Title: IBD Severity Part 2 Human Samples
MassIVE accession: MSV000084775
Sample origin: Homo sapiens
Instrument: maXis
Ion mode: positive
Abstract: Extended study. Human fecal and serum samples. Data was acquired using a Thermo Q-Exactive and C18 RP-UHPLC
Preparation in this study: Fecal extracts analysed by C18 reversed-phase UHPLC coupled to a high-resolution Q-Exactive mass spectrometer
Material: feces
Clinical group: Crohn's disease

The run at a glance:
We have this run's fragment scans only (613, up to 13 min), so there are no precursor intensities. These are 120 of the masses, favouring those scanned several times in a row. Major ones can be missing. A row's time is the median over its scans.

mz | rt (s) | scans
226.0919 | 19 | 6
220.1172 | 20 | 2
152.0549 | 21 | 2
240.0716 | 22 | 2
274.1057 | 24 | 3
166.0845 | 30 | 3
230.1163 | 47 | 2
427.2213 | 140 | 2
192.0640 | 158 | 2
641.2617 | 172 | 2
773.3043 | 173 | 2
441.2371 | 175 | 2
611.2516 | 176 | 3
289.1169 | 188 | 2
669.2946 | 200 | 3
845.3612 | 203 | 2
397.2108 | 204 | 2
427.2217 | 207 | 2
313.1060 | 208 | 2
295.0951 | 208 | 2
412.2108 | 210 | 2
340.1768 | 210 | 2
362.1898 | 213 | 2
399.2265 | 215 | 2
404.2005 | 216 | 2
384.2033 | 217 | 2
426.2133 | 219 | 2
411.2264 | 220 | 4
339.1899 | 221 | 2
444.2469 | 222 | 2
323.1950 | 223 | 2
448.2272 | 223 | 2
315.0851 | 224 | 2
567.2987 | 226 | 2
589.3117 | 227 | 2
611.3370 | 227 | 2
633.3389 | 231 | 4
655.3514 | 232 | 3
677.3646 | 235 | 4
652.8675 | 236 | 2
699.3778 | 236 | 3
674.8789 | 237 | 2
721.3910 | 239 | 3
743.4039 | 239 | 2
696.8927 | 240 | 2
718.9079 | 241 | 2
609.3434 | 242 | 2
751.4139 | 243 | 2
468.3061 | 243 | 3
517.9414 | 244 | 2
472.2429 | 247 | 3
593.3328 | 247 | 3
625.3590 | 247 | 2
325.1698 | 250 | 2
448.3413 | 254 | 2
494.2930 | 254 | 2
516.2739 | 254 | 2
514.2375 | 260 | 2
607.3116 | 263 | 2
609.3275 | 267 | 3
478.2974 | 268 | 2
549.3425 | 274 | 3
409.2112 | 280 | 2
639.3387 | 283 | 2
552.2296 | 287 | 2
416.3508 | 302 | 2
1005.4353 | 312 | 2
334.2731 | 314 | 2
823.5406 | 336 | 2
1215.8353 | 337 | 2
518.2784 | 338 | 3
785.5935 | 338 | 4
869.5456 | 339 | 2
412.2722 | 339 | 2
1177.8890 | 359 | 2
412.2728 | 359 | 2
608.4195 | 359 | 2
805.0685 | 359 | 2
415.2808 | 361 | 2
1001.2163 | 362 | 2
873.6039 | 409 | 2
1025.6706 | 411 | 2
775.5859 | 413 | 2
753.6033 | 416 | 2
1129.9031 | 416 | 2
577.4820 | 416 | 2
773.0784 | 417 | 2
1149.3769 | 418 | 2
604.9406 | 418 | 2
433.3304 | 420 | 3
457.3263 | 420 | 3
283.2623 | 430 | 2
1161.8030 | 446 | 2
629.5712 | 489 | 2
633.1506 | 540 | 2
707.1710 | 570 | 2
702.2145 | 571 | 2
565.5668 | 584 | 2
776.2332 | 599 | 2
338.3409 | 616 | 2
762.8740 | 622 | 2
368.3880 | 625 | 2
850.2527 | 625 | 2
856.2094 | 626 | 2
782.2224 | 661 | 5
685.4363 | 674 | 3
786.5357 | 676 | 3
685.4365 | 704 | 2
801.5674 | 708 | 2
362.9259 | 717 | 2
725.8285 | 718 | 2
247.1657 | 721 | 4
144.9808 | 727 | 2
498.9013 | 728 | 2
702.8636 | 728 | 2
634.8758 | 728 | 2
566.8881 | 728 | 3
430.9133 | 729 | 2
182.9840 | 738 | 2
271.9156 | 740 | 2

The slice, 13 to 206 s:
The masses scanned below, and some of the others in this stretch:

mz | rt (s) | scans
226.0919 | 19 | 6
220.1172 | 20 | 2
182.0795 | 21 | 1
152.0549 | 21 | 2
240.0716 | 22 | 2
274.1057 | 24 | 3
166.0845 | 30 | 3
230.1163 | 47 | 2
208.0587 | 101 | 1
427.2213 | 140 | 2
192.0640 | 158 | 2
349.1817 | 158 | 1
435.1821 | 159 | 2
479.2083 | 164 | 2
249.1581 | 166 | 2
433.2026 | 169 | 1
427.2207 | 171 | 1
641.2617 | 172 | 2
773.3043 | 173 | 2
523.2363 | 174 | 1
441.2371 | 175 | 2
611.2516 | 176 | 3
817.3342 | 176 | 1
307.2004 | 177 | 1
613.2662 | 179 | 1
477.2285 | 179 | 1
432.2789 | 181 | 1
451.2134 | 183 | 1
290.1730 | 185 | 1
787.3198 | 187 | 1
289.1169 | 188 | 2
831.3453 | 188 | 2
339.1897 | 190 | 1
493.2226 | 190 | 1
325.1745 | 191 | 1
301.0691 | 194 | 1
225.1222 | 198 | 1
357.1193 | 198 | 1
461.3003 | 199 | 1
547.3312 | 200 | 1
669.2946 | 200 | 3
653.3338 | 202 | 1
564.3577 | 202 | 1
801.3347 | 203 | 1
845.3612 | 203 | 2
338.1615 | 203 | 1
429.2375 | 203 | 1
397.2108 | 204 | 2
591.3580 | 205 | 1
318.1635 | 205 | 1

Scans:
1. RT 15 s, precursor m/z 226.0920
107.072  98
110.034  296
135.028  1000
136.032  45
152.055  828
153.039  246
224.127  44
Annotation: [M+H]+, C8H11N5O3, Nc1nc2c(ncn2COCCO)c(=O)[nH]1, Acyclovir [level 2]. (Organoheterocyclic compounds > Imidazopyrimidines).
Peak formulas, by exact mass: 110.034 C4H4N3O+; 135.028 C5H3N4O+; 152.055 C5H6N5O+ protonated guanine; 153.039 C5H5N4O2+

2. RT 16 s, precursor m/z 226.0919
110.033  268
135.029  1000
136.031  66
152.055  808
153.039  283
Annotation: Acyclovir, C8H11N5O3, [M+H]+, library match (level 2). SMILES Nc1nc2c(ncn2COCCO)c(=O)[nH]1. Compound class: Imidazopyrimidines.
Peak formulas, by exact mass: 110.033 C4H4N3O+; 135.029 C5H3N4O+; 152.055 C5H6N5O+ protonated guanine; 153.039 C5H5N4O2+

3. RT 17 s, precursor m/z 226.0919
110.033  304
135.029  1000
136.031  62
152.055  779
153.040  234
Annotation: [M+H]+ of Acyclovir (C8H11N5O3); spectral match. Nc1nc2c(ncn2COCCO)c(=O)[nH]1. (Organoheterocyclic compounds > Imidazopyrimidines).
Peak formulas, by exact mass: 110.033 C4H4N3O+; 135.029 C5H3N4O+; 152.055 C5H6N5O+ protonated guanine; 153.040 C5H5N4O2+

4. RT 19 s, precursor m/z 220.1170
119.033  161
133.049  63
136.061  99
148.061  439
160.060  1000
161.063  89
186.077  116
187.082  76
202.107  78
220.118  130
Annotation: [M+H]+ of C10H13N5O, probably Zeatin, CC(=CCNc1nc[nH]c2ncnc1-2)CO. (p = 0.71). Likely class: Imidazopyrimidines.
Possible structures for C10H13N5O [M+H]+ (probability): Zeatin, CC(=CCNc1nc[nH]c2ncnc1-2)CO: 0.71; CC1(C)OC1CNc1ncnc2nc[nH]c12 (in silico): 0.03; none of these: 0.26
Peak formulas, by exact mass: 119.033 C5H3N4+ from *c1nc[nH]c2ncnc1-2; 133.049 C6H5N4+; 136.061 C5H6N5+ protonated adenine; 148.061 C6H6N5+ from *CNc1nc[nH]c2ncnc1-2; 160.060 C7H6N5+; 186.077 C9H8N5+; 202.107 C10H12N5+; 220.118 C10H14N5O+ (precursor)

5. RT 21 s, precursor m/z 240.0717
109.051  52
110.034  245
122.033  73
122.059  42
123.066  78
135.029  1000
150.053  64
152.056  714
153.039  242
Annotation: [M+H]+ of C8H9N5O4, probably 9-Carboxymethoxymethylguanine, Nc1nc2c(ncn2COCC(=O)O)c(=O)[nH]1. (p = 0.78). Likely class: Imidazopyrimidines.
Possible structures for C8H9N5O4 [M+H]+ (probability): 9-Carboxymethoxymethylguanine, Nc1nc2c(ncn2COCC(=O)O)c(=O)[nH]1: 0.78; 2-[[(6-oxo-1,7-dihydropurin-2-yl)amino]methoxy]acetic acid, O=C(O)COCNc1nc2nc[nH]c2c(=O)[nH]1: 0.04; none of these: 0.18
Peak formulas, by exact mass: 110.034 C4H4N3O+; 122.033 C5H4N3O+; 123.066 C5H7N4+; 135.029 C5H3N4O+; 152.056 C5H6N5O+ protonated guanine; 153.039 C5H5N4O2+

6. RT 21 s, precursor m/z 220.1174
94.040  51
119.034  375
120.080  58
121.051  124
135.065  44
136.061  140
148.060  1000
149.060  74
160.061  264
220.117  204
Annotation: [M+H]+ of C10H13N5O; best candidate, uncertain: Zeatin, CC(=CCNc1nc[nH]c2ncnc1-2)CO. (p = 0.56). Likely class: Imidazopyrimidines.
Possible structures for C10H13N5O [M+H]+ (probability): Zeatin, CC(=CCNc1nc[nH]c2ncnc1-2)CO: 0.56; 3-ethyl-1-(7H-purin-6-yl)azetidin-3-ol, CCC1(O)CN(c2ncnc3nc[nH]c23)C1: 0.09; none of these: 0.35
Peak formulas, by exact mass: 94.040 C4H4N3+; 119.034 C5H3N4+; 120.080 C8H10N+; 135.065 C6H7N4+; 136.061 C5H6N5+; 148.060 C6H6N5+; 160.061 C7H6N5+; 220.117 C10H14N5O+ (precursor)

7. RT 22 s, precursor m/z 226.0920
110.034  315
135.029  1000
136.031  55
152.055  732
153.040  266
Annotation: Level 2: Acyclovir | C8H11N5O3 | [M+H]+ | Nc1nc2c(ncn2COCCO)c(=O)[nH]1. Class: Organoheterocyclic compounds > Imidazopyrimidines.
Peak formulas, by exact mass: 110.034 C4H4N3O+; 135.029 C5H3N4O+; 152.055 C5H6N5O+ protonated guanine; 153.040 C5H5N4O2+

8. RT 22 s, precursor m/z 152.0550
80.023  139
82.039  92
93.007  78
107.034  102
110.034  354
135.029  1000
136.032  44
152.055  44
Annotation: [M+H]+, C5H5N5O, N=c1nc(O)c2nc[nH]c2[nH]1, guanine [level 2] Could also be Isoguanine (Nc1nc(=O)[nH]c2nc[nH]c12). Class: Organoheterocyclic compounds / Imidazopyrimidines.
Peak formulas, by exact mass: 80.023 C3H2N3+; 107.034 C4H3N4+; 110.034 C4H4N3O+; 135.029 C5H3N4O+; 152.055 C5H6N5O+ (precursor)

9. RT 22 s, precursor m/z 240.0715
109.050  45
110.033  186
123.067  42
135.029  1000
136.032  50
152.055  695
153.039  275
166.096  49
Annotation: [M+H]+ of C8H9N5O4, probably 9-Carboxymethoxymethylguanine, Nc1nc2c(ncn2COCC(=O)O)c(=O)[nH]1. (p = 0.79). Likely class: Imidazopyrimidines.
Possible structures for C8H9N5O4 [M+H]+ (probability): 9-Carboxymethoxymethylguanine, Nc1nc2c(ncn2COCC(=O)O)c(=O)[nH]1: 0.79; 2-[[(6-oxo-1,7-dihydropurin-2-yl)amino]methoxy]acetic acid, O=C(O)COCNc1nc2nc[nH]c2c(=O)[nH]1: 0.04; none of these: 0.17
Peak formulas, by exact mass: 110.033 C4H4N3O+; 135.029 C5H3N4O+; 152.055 C5H6N5O+ protonated guanine; 153.039 C5H5N4O2+

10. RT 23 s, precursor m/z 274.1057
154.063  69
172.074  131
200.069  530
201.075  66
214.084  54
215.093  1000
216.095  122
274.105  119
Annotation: C15H16NO4+; most likely C15H15NO4 as [M+H]+. No structure assigned. (p = 0.74).
Peak formulas, by exact mass: 154.063 C11H8N+; 172.074 C11H10NO+; 200.069 C12H10NO2+; 214.084 C13H12NO2+; 274.105 C15H16NO4+ (precursor)

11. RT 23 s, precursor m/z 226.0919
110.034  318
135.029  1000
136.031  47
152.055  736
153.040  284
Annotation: C8H11N5O3, seen as [M+H]+. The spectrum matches Acyclovir, Nc1nc2c(ncn2COCCO)c(=O)[nH]1 (MSI level 2). Belongs to Organoheterocyclic compounds / Imidazopyrimidines.
Peak formulas, by exact mass: 110.034 C4H4N3O+; 135.029 C5H3N4O+; 152.055 C5H6N5O+ protonated guanine; 153.040 C5H5N4O2+

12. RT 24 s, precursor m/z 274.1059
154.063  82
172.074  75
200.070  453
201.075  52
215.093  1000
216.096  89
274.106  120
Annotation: C15H16NO4+; most likely C15H15NO4 as [M+H]+. No structure assigned. (p = 0.74).
Peak formulas, by exact mass: 154.063 C11H8N+; 172.074 C11H10NO+; 200.070 C12H10NO2+; 274.106 C15H16NO4+ (precursor)

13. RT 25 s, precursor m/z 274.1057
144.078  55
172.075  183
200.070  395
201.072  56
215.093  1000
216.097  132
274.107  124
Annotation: C15H16NO4+; most likely C15H15NO4 as [M+H]+. No structure assigned. (p = 0.75).
Peak formulas, by exact mass: 144.078 C10H10N+; 172.075 C11H10NO+; 200.070 C12H10NO2+; 274.107 C15H16NO4+ (precursor)

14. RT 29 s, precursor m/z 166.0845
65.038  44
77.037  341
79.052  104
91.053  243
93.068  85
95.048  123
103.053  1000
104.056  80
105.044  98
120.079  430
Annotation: Putatively Phenylalanine (C9H11NO2, [M+H]+): O=C(O)C(N)Cc1ccccc1. (Carboxylic acids and derivatives).
Peak formulas, by exact mass: 77.037 C6H5+ phenyl; 79.052 C6H7+ from *c1ccccc1; 91.053 C7H7+ benzyl/tropylium; 93.068 C7H9+ from *Cc1ccccc1; 103.053 C8H7+; 120.079 C8H10N+ phenylalanine immonium

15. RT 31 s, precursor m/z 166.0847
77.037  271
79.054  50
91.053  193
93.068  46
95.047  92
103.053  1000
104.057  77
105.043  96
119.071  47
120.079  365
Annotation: C9H11NO2, seen as [M+H]+. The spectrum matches Phenylalanine, NC(Cc1ccccc1)C(=O)O (MSI level 2). Compound class: Organic acids and derivatives > Carboxylic acids and derivatives.
Peak formulas, by exact mass: 77.037 C6H5+ phenyl; 79.054 C6H7+ from *c1ccccc1; 91.053 C7H7+ benzyl/tropylium; 93.068 C7H9+ from *Cc1ccccc1; 103.053 C8H7+; 120.079 C8H10N+ phenylalanine immonium

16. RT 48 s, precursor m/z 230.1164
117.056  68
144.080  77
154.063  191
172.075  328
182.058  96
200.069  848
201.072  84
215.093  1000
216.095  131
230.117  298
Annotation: C14H16NO2+; most likely C14H15NO2 as [M+H]+. No structure assigned. (p = 0.97).
Peak formulas, by exact mass: 144.080 C10H10N+; 154.063 C11H8N+; 172.075 C11H10NO+; 182.058 C12H8NO+; 200.069 C12H10NO2+; 230.117 C14H16NO2+ (precursor)

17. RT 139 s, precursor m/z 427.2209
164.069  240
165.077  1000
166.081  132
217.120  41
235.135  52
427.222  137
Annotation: Ion formula C24H31N2O5+; adduct and structure open. (p = 0.97).
Peak formulas, by exact mass: 164.069 C9H10NO2+; 217.120 C14H17O2+; 427.222 C24H31N2O5+ (precursor)

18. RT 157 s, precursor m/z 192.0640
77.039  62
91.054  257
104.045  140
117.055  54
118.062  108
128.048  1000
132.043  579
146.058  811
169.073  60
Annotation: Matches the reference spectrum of (2-oxo-2,3-dihydro-1H-indol-3-yl)acetic acid. Formula C10H9NO3, ion [M+H]+, structure C(C(=O)O)C1C(=O)Nc2ccccc21. Could also be 2-oxo-1,2,3,4-tetrahydroquinoline-4-carboxylic acid (O=C1CC(C(=O)O)c2ccccc2N1). Compound class: Organoheterocyclic compounds > Indoles and derivatives.
Peak formulas, by exact mass: 77.039 C6H5+; 91.054 C7H7+; 128.048 C9H6N+; 132.043 C8H6NO+; 146.058 C9H8NO+

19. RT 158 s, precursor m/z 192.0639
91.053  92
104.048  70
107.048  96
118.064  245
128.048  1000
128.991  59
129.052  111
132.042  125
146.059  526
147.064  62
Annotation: Putatively (2-oxo-2,3-dihydro-1H-indol-3-yl)acetic acid (C10H9NO3, [M+H]+): O=C(O)CC1C(=O)Nc2ccccc21 The isomer 2-oxo-1,2,3,4-tetrahydroquinoline-4-carboxylic acid (O=C1CC(C(=O)O)c2ccccc2N1) fits about as well. (Indoles and derivatives).
Peak formulas, by exact mass: 91.053 C7H7+; 104.048 C7H6N+; 118.064 C8H8N+; 128.048 C9H6N+; 132.042 C8H6NO+; 146.059 C9H8NO+

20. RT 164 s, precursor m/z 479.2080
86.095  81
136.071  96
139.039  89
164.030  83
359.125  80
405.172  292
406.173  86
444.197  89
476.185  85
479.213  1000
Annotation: Small ions: 86.095 C5H12N+.

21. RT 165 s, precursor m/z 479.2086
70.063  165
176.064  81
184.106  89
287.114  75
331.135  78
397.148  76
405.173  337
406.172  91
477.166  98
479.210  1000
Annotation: Best ion formula, uncertain: C25H32N2NaO6+. This ion alone may not settle the call. (p = 0.65).
Peak formulas, by exact mass: 70.063 C4H8N+; 184.106 C11H15NNa+; 287.114 C17H16N2NaO+; 479.210 C25H32N2NaO6+ (precursor)

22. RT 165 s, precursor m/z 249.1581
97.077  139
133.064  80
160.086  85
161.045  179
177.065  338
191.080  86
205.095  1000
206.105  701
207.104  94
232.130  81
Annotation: Tentative formulas, best first: C14H21N2O2+, score 0.89. The first would be C14H20N2O2 as [M+H]+. If C14H21N2O2+: peaks explained: 232.130 C14H18NO2+, 205.095 C11H13N2O2+, 191.080 C10H11N2O2+, 177.065 C9H9N2O2+, 133.064 C9H9O+.

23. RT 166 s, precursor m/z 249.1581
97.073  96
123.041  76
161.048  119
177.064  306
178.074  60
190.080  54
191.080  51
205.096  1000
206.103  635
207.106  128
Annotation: Tentative formulas, best first: C14H21N2O2+, score 0.35.

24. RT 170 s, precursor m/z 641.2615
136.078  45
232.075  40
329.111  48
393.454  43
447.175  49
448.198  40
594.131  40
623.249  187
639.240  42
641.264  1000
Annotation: Neutral losses: H2O to 623.249. Tentative formulas, best first: C30H42N4NaO8S+, score 0.08.

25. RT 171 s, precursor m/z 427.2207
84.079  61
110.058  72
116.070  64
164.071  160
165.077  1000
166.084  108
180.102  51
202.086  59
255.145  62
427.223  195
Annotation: Small ions: 116.070 C5H10NO2+, 84.079 C5H10N+.

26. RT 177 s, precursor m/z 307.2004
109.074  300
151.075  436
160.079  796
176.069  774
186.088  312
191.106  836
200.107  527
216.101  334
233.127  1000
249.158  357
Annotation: Unassigned.

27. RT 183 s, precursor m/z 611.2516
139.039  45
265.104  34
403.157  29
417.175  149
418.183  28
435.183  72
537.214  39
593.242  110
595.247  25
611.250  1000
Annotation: Tentative formulas, best first: C39H35N2O5+, score 0.59; C31H39N4O7S+, score 0.12. The first would be C39H34N2O5 as [M+H]+. If C39H35N2O5+: peaks explained: 593.242 C39H33N2O4+, 537.214 C36H29N2O3+, 417.175 C25H25N2O4+, 403.157 C24H23N2O4+, 265.104 C14H17O5+, 139.039 C7H7O3+.

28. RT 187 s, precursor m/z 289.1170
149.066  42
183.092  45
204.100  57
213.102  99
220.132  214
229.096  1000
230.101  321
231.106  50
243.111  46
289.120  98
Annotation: C15H17N2O4+; most likely C15H16N2O4 as [M+H]+. No structure assigned. (p = 0.75).
Peak formulas, by exact mass: 183.092 C12H11N2+; 204.100 C12H14NO2+; 213.102 C13H13N2O+; 229.096 C13H13N2O2+; 243.111 C14H15N2O2+

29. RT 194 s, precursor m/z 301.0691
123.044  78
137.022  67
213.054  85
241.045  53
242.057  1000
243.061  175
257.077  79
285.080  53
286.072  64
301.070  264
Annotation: Best ion formula, uncertain: C16H13O6+. (p = 0.54).
Peak formulas, by exact mass: 123.044 C7H7O2+; 137.022 C7H5O3+; 213.054 C13H9O3+; 241.045 C14H9O4+; 257.077 C15H13O4+; 301.070 C16H13O6+ (precursor)

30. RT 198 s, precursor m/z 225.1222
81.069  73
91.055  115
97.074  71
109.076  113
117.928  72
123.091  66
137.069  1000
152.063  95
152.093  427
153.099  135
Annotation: Best ion formula, uncertain: C11H17N2O3+. (p = 0.61).
Peak formulas, by exact mass: 81.069 C6H9+; 97.074 C5H9N2+; 109.076 C6H9N2+; 123.091 C7H11N2+; 137.069 C7H9N2O+

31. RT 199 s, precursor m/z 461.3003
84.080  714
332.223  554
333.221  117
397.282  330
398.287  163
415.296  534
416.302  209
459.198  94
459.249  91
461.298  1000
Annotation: Neutral losses: CH2O2 + H2O to 397.282. Small ions: 84.080 C5H10N+.

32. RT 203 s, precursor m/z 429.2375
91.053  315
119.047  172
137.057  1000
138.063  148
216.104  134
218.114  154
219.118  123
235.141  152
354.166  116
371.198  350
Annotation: No annotation.

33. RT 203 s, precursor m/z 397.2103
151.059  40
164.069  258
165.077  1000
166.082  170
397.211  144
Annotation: Best ion formula, uncertain: C23H29N2O4+. (p = 0.60).
Peak formulas, by exact mass: 164.069 C9H10NO2+; 397.211 C23H29N2O4+ (precursor)

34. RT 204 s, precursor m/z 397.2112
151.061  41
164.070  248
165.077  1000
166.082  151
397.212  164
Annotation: Best ion formula, uncertain: C23H29N2O4+. (p = 0.60).
Peak formulas, by exact mass: 164.070 C9H10NO2+; 397.212 C23H29N2O4+ (precursor)

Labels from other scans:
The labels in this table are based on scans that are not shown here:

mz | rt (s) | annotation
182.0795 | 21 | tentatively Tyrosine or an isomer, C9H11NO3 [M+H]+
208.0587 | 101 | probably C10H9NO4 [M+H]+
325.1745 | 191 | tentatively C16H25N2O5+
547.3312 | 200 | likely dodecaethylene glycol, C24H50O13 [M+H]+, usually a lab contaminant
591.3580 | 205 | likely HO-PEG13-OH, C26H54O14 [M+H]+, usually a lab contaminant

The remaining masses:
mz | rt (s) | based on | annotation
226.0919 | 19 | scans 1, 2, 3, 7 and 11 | putatively Acyclovir, C8H11N5O3 [M+H]+
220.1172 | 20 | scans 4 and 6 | likely Zeatin, C10H13N5O [M+H]+
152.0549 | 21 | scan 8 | putatively guanine or an isomer, C5H5N5O [M+H]+
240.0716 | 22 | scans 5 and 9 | likely 9-Carboxymethoxymethylguanine, C8H9N5O4 [M+H]+
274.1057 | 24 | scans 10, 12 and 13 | probably C15H15NO4 [M+H]+
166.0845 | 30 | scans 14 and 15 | putatively Phenylalanine, C9H11NO2 [M+H]+
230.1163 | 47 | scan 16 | probably C14H15NO2 [M+H]+
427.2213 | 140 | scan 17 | C24H31N2O5+
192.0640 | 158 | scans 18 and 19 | putatively (2-oxo-2,3-dihydro-1H-indol-3-yl)acetic acid or an isomer, C10H9NO3 [M+H]+
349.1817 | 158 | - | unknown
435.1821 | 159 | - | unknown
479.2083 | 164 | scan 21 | tentatively C25H32N2NaO6+
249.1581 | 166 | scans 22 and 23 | unknown
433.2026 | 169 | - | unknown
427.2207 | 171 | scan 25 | unknown
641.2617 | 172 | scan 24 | unknown
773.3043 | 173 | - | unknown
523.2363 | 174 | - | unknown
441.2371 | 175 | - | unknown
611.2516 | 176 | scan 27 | unknown
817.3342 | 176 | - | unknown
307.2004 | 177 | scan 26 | unknown
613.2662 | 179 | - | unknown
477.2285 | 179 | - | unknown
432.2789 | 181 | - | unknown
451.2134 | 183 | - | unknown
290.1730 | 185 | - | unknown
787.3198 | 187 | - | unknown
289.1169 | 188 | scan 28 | probably C15H16N2O4 [M+H]+
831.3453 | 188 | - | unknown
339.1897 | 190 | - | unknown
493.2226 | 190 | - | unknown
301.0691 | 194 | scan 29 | tentatively C16H13O6+
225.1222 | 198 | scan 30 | tentatively C11H17N2O3+
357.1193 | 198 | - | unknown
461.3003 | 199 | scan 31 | unknown
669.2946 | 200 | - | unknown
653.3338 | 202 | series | probably an ethoxylated polymer, in a series with steps of C2H4O
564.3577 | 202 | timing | probably [M+NH4]+ of the molecule that gives 547.3312 (likely dodecaethylene glycol), usually a lab contaminant
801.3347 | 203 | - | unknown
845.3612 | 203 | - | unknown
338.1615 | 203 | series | probably an ethoxylated polymer, in a series with steps of C2H4O
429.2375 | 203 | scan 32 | unknown
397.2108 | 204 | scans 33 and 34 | tentatively C23H29N2O4+
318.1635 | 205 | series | probably an ethoxylated polymer, in a series with steps of C2H4O

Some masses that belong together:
- At 200 s, 2 masses probably come from one molecule, likely dodecaethylene glycol (C24H50O13), usually a lab contaminant: 547.3312 [M+H]+ and 564.3577 [M+NH4]+.